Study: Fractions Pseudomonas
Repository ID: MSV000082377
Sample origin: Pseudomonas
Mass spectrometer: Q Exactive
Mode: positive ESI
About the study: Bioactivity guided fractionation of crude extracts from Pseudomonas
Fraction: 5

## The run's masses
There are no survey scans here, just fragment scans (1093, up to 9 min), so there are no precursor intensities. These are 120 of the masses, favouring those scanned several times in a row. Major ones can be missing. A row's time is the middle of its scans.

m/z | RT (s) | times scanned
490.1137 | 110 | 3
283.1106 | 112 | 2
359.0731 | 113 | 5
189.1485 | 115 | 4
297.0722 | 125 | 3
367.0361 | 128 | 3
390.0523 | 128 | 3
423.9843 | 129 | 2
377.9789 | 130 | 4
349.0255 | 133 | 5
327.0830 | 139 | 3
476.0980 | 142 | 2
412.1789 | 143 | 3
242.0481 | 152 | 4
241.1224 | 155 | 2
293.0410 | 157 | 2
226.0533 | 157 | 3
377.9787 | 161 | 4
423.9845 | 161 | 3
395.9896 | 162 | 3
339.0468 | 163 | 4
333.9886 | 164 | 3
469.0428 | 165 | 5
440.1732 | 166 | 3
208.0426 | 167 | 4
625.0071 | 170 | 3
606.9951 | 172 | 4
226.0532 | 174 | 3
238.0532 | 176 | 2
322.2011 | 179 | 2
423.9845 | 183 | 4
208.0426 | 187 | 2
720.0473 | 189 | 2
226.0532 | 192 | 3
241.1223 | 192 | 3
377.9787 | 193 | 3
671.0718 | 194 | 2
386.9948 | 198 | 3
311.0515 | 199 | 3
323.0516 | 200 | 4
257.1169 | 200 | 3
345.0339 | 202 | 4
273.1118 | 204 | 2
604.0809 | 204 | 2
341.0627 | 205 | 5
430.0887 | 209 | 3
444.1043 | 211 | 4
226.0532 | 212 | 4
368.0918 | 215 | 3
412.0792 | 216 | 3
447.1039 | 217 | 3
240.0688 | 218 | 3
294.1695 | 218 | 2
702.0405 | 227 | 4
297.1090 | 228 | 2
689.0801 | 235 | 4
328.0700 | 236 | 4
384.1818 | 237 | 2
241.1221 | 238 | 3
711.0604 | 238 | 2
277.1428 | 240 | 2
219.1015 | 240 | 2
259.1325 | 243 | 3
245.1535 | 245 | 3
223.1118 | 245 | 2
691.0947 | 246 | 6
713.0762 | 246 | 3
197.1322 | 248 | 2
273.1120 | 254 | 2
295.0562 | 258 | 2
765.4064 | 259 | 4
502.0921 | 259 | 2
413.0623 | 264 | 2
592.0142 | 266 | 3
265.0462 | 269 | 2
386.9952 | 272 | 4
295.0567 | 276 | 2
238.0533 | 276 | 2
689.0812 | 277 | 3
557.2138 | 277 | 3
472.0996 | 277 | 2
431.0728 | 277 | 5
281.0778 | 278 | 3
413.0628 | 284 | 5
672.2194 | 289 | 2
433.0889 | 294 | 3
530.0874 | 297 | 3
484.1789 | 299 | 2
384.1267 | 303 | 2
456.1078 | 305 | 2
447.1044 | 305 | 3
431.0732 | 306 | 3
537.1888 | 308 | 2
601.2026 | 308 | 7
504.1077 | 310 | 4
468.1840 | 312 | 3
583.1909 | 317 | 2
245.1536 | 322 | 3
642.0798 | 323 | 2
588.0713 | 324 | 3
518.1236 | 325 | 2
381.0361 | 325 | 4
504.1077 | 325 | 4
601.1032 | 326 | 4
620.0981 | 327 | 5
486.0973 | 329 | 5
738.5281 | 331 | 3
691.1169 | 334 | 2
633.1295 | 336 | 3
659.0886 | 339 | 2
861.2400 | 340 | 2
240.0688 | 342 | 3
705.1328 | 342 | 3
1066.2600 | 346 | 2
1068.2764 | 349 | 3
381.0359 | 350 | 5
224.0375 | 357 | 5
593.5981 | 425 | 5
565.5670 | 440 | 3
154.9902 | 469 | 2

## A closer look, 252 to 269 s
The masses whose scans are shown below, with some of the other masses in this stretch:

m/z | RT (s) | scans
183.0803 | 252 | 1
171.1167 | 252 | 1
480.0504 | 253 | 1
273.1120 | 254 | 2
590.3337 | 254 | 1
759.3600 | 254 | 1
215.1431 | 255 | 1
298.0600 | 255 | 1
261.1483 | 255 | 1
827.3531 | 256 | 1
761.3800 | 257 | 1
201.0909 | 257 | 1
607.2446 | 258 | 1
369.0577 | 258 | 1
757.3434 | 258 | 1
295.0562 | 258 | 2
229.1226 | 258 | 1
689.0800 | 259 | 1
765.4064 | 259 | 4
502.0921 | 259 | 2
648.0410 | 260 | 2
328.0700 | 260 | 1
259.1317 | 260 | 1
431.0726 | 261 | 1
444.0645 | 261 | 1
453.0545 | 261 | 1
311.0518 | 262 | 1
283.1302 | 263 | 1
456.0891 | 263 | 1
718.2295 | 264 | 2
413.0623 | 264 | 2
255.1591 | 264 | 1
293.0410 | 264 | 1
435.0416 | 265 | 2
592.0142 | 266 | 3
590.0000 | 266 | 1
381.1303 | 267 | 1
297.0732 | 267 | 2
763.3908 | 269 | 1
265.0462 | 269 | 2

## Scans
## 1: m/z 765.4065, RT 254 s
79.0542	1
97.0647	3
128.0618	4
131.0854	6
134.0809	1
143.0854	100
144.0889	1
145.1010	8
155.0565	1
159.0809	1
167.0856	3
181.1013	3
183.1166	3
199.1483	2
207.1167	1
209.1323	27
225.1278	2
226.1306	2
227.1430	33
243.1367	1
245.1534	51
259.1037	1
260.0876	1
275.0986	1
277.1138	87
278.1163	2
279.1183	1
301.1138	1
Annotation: Fragments with one fitting formula: 145.1010 C11H13+, 143.0854 C11H11+, 131.0854 C10H11+. Formula: undetermined. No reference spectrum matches.

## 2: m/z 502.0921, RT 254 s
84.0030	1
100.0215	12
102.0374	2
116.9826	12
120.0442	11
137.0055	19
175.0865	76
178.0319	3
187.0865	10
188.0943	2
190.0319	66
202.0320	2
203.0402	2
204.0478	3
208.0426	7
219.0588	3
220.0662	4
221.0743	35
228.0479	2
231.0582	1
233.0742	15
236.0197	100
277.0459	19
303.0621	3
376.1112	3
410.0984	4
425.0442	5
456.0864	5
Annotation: Ranked ion formulas (unconfirmed): C22H20N3O9S+ 0.11. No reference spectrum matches.

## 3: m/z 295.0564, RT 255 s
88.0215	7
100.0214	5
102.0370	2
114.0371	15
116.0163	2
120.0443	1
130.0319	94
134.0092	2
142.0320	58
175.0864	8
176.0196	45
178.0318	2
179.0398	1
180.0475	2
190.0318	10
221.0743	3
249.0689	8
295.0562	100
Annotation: C13H15N2O2S2+; most likely C13H14N2O2S2 as [M+H]+. No structure assigned.
Chance of each structure for C13H14N2O2S2 [M+H]+:
- 0.19 CN1C(=O)CSC1C1CSC(c2ccccc2O)=N1 (in silico)
- 0.81 something else
Assigned peaks:
- 88.0215: C3H6NS+
- 100.0214: C4H6NS+
- 114.0371: C5H8NS+
- 130.0319: C5H8NOS+
- 142.0320: C6H8NOS+
- 175.0864: C10H11N2O+
- 176.0196: C6H10NOS2+
- 190.0318: C10H8NOS+
- 249.0689: C12H13N2O2S+ (CH2S lost)
- 295.0562: C13H15N2O2S2+ precursor

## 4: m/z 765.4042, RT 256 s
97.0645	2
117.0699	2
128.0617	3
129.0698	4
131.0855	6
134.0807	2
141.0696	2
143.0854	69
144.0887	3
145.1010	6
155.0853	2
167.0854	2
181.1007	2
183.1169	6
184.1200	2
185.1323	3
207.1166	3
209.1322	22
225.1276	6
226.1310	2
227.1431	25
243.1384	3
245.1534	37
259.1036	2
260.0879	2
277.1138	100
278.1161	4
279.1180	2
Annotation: Fragments with one fitting formula: 145.1010 C11H13+, 143.0854 C11H11+, 131.0855 C10H11+. Formula: undetermined. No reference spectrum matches.

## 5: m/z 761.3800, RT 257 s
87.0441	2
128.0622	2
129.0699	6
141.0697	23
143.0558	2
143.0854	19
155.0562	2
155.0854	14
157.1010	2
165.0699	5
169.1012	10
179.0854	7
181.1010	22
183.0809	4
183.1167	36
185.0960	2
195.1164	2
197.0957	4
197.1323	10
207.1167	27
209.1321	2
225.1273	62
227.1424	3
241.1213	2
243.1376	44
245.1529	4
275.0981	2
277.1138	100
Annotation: Fragments with one fitting formula: 169.1012 C13H13+, 155.0854 C12H11+, 143.0854 C11H11+, 141.0697 C11H9+, 129.0699 C10H9+. Formula: undetermined. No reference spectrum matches.

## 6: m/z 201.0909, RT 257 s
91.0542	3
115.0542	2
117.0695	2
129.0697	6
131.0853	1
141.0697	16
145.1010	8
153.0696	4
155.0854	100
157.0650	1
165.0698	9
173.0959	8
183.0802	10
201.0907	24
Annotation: The ion is C13H13O2+.
Assigned peaks:
- 129.0697: C10H9+ (C3H4O2 lost)
- 141.0697: C11H9+ (C2H4O2 lost)
- 145.1010: C11H13+ (C2O2 lost)
- 155.0854: C12H11+ (CH2O2 lost)
- 165.0698: C13H9+ (2 H2O lost)
- 173.0959: C12H13O+ (CO lost)
- 183.0802: C13H11O+ (H2O lost)
- 201.0907: C13H13O2+ precursor

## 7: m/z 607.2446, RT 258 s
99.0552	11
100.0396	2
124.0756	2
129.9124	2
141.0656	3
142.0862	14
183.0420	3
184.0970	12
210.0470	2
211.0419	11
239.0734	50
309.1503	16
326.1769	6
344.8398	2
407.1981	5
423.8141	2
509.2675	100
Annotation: Precursor loses H3PO4 to 509.2675. Fragments with one fitting formula: 142.0862 C7H12NO2+, 99.0552 C4H7N2O+. Formula: undetermined. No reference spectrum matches.

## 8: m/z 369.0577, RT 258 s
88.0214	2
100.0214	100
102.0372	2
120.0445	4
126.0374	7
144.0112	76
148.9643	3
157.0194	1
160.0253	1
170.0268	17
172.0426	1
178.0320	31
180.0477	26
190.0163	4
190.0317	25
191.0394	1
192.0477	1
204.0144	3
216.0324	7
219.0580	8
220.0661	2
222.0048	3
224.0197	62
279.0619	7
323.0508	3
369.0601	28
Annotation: Ranked ion formulas (unconfirmed): C15H17N2O5S2+ 0.73. Top candidate: [M+H]+ of C15H16N2O5S2. Under C15H17N2O5S2+: assigned product ions: 279.0619 C13H15N2OS2+, 224.0197 C10H10NOS2+, 219.0580 C11H11N2OS+, 216.0324 C8H10NO4S+, 190.0317 C10H8NOS+, 190.0163 C6H8NO4S+, 180.0477 C9H10NOS+, 178.0320 C9H8NOS+, 170.0268 C7H8NO2S+, 144.0112 C5H6NO2S+, 126.0374 C6H8NS+, 100.0214 C4H6NS+. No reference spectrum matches.

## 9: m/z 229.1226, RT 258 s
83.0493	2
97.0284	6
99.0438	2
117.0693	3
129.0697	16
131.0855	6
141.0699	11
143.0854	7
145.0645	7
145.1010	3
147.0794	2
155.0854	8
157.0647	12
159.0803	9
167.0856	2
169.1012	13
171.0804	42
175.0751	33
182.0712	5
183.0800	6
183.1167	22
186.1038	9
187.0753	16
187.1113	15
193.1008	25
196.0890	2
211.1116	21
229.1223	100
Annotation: The ion is C15H17O2+.
Assigned peaks:
- 83.0493: C5H7O+
- 97.0284: C5H5O2+
- 99.0438: C5H7O2+
- 117.0693: C9H9+
- 129.0697: C10H9+
- 131.0855: C10H11+ (C5H6O2 lost)
- 141.0699: C11H9+ (C4H8O2 lost)
- 143.0854: C11H11+ (C4H6O2 lost)
- 145.0645: C10H9O+ (C5H8O lost)
- 145.1010: C11H13+ (C4H4O2 lost)
- 147.0794: C10H11O+ (C5H6O lost)
- 155.0854: C12H11+ (C3H6O2 lost)
- 157.0647: C11H9O+ (C4H8O lost)
- 159.0803: C11H11O+ (C4H6O lost)
- 167.0856: C13H11+ (C2H6O2 lost)
- 169.1012: C13H13+ (C2H4O2 lost)
- 171.0804: C12H11O+ (C3H6O lost)
- 175.0751: C11H11O2+ (C4H6 lost)
- 183.0800: C13H11O+ (C2H6O lost)
- 183.1167: C14H15+ (CH2O2 lost)
- 186.1038: C13H14O+•
- 187.0753: C12H11O2+ (C3H6 lost)
- 187.1113: C13H15O+ (C2H2O lost)
- 193.1008: C15H13+ (2 H2O lost)
- 211.1116: C15H15O+ (H2O lost)
- 229.1223: C15H17O2+ precursor

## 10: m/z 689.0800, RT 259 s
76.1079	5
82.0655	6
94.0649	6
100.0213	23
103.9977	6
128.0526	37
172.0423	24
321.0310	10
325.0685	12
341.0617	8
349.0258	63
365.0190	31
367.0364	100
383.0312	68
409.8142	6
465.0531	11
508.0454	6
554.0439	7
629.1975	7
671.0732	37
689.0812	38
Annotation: Fragments with one fitting formula: 94.0649 C6H8N+, 82.0655 C5H8N+. Formula: undetermined. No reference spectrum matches.

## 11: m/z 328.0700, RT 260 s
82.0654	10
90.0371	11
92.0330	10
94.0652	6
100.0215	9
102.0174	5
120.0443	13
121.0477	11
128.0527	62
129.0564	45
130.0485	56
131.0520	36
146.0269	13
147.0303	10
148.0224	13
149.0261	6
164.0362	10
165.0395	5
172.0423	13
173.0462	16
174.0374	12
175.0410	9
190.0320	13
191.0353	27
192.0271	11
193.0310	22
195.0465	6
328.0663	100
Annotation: Fragments with one fitting formula: 94.0652 C6H8N+, 82.0654 C5H8N+. Formula: undetermined. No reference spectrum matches.

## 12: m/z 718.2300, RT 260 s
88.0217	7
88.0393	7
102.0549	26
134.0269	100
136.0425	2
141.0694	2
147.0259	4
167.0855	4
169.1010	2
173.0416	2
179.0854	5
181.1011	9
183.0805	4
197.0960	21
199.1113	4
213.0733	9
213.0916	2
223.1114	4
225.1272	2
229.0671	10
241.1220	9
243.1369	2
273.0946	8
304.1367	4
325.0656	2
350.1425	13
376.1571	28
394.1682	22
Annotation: Ion C26H44N3O18S+; neutral C26H43N3O18S, RDBE 7; structure open.
Assigned peaks:
- 88.0217: C3H6NS+
- 88.0393: C3H6NO2+
- 102.0549: C4H8NO2+
- 134.0269: C4H8NO2S+
- 147.0259: C9H7S+
- 199.1113: C14H15O+
- 213.0733: C14H13S+
- 273.0946: C16H17O2S+

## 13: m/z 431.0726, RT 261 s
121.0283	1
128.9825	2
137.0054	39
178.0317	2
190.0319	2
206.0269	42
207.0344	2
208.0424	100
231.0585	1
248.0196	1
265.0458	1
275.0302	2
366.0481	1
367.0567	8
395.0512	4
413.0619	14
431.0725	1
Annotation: C20H19N2O5S2+; most likely C20H18N2O5S2 as [M+H]+. No structure assigned.
Assigned peaks:
- 137.0054: C7H5OS+
- 206.0269: C10H8NO2S+
- 208.0424: C10H10NO2S+
- 367.0567: C19H15N2O2S2+ (CH2O2 + H2O lost)
- 413.0619: C20H17N2O4S2+ (H2O lost)
- 431.0725: C20H19N2O5S2+ precursor

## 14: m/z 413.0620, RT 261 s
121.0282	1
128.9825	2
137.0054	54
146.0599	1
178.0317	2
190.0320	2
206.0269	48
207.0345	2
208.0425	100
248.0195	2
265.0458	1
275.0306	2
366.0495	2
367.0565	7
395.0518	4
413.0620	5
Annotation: Appears at about the same time as scan 13, and the two masses fit one molecule, C20H18N2O5S2, as [M+H]+ there and [M+H-H2O]+ here. Without that clue: Probably not a sample metabolite as such: iron adduct ion, FeC12H23NO11+.

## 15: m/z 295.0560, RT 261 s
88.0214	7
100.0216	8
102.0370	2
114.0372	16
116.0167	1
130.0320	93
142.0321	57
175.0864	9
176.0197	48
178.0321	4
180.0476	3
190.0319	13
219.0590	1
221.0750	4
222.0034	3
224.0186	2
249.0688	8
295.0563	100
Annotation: C13H15N2O2S2+; most likely C13H14N2O2S2 as [M+H]+. No structure assigned.
Chance of each structure for C13H14N2O2S2 [M+H]+:
- 0.19 CN1C(=O)CSC1C1CSC(c2ccccc2O)=N1 (in silico)
- 0.81 something else
Assigned peaks:
- 88.0214: C3H6NS+
- 100.0216: C4H6NS+
- 114.0372: C5H8NS+
- 130.0320: C5H8NOS+
- 142.0321: C6H8NOS+
- 175.0864: C10H11N2O+
- 176.0197: C6H10NOS2+
- 178.0321: C9H8NOS+
- 190.0319: C10H8NOS+
- 221.0750: C11H13N2OS+ (C2H2OS lost)
- 249.0688: C12H13N2O2S+ (CH2S lost)
- 295.0563: C13H15N2O2S2+ precursor

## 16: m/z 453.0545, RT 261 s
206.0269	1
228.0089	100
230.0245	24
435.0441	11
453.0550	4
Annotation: Elutes with scan 13, and together they fit one molecule, C20H18N2O5S2, as [M+H]+ there and [M+Na]+ here. That would make the ion C20H18N2NaO5S2+.
Assigned peaks:
- 228.0089: C10H7NNaO2S+
- 435.0441: C20H16N2NaO4S2+ (H2O lost)
- 453.0550: C20H18N2NaO5S2+ precursor

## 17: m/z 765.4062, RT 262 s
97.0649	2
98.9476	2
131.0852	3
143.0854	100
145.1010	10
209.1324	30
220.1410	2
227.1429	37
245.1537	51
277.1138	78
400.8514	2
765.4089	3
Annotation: Fragments with one fitting formula: 145.1010 C11H13+, 143.0854 C11H11+. Formula: undetermined. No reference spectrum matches.

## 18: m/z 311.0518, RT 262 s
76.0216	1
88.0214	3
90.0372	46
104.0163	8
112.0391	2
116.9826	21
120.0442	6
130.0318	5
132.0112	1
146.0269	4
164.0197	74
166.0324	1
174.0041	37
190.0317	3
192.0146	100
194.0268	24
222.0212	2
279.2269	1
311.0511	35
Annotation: C13H15N2O3S2+; most likely C13H14N2O3S2 as [M+H]+. No structure assigned.
Assigned peaks:
- 90.0372: C3H8NS+
- 104.0163: C3H6NOS+
- 116.9826: C4H5S2+
- 120.0442: C7H6NO+
- 130.0318: C5H8NOS+
- 146.0269: C5H8NO2S+
- 164.0197: C5H10NOS2+
- 174.0041: C6H8NOS2+
- 192.0146: C6H10NO2S2+
- 194.0268: C9H8NO2S+
- 311.0511: C13H15N2O3S2+ precursor

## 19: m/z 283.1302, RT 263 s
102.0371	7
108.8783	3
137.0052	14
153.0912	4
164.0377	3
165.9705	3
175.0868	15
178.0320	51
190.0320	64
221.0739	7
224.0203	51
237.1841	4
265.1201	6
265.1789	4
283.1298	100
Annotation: The ion is C16H20NaO3+. This ion alone may not settle the call. Much of the strong signal is not assigned to this ion.

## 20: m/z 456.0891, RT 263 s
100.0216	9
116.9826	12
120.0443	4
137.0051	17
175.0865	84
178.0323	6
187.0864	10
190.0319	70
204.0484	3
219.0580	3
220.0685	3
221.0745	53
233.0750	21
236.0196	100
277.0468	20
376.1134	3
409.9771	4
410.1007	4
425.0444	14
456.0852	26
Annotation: Ranked ion formulas (unconfirmed): C18H22N3O7S2+ 0.39. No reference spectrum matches.

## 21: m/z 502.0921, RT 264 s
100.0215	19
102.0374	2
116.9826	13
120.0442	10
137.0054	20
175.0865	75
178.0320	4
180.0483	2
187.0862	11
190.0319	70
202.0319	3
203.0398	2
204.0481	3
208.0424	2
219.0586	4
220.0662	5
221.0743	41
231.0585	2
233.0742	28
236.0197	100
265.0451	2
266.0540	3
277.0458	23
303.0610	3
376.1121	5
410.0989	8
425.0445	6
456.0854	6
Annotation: Ranked ion formulas (unconfirmed): C22H20N3O9S+ 0.10. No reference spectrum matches.

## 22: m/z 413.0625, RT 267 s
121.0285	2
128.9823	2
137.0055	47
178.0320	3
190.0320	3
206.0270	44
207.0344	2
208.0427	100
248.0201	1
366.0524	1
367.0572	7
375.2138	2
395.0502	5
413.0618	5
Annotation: Appears at about the same time as scan 13, and the two masses fit one molecule, C20H18N2O5S2, as [M+H]+ there and [M+H-H2O]+ here. Going by this scan only: Probably not a sample metabolite as such: iron adduct ion, FeC12H23NO11+.

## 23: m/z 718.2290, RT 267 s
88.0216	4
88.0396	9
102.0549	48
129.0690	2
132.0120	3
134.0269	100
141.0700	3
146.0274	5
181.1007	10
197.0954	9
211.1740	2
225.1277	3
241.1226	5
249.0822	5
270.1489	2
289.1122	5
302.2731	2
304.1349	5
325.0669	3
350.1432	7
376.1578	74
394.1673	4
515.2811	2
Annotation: Fragments with one fitting formula: 102.0549 C4H8NO2+, 88.0396 C3H6NO2+. Formula: undetermined. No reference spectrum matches.

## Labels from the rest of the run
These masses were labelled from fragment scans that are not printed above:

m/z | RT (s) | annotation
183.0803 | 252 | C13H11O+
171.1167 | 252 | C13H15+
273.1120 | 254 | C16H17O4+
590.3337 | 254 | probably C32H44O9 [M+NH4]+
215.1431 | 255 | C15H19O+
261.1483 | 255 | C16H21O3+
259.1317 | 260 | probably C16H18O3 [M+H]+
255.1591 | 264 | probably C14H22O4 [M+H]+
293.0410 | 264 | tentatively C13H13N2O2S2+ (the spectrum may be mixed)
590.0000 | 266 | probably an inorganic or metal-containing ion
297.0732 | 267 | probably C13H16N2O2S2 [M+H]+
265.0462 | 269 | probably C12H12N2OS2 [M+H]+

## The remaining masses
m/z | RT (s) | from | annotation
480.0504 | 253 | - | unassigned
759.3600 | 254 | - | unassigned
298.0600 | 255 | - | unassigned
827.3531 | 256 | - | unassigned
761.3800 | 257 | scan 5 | unassigned
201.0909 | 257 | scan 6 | C13H13O2+
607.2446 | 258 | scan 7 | unassigned
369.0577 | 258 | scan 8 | unassigned
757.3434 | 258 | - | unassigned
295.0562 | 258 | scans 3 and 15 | probably C13H14N2O2S2 [M+H]+
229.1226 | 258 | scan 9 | C15H17O2+
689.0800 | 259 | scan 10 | unassigned
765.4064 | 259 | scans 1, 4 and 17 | unassigned
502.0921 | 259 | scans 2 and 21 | unassigned
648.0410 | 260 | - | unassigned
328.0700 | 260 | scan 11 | unassigned
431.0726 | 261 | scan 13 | probably C20H18N2O5S2 [M+H]+
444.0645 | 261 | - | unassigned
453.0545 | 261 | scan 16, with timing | probably [M+Na]+ of the molecule that gives 431.0726 (C20H18N2O5S2)
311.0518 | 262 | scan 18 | probably C13H14N2O3S2 [M+H]+
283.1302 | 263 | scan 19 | probably C16H20NaO3+ (the spectrum may be mixed)
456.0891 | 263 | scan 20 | unassigned
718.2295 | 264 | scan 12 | C26H44N3O18S+
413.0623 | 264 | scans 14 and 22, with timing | probably [M+H-H2O]+ of the molecule that gives 431.0726 (C20H18N2O5S2)
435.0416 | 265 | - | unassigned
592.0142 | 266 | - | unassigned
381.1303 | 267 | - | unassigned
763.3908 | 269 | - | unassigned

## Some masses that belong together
- At 261 s, 3 masses probably come from one molecule, C20H18N2O5S2: 431.0726 [M+H]+, 453.0545 [M+Na]+ and 413.0623 [M+H-H2O]+.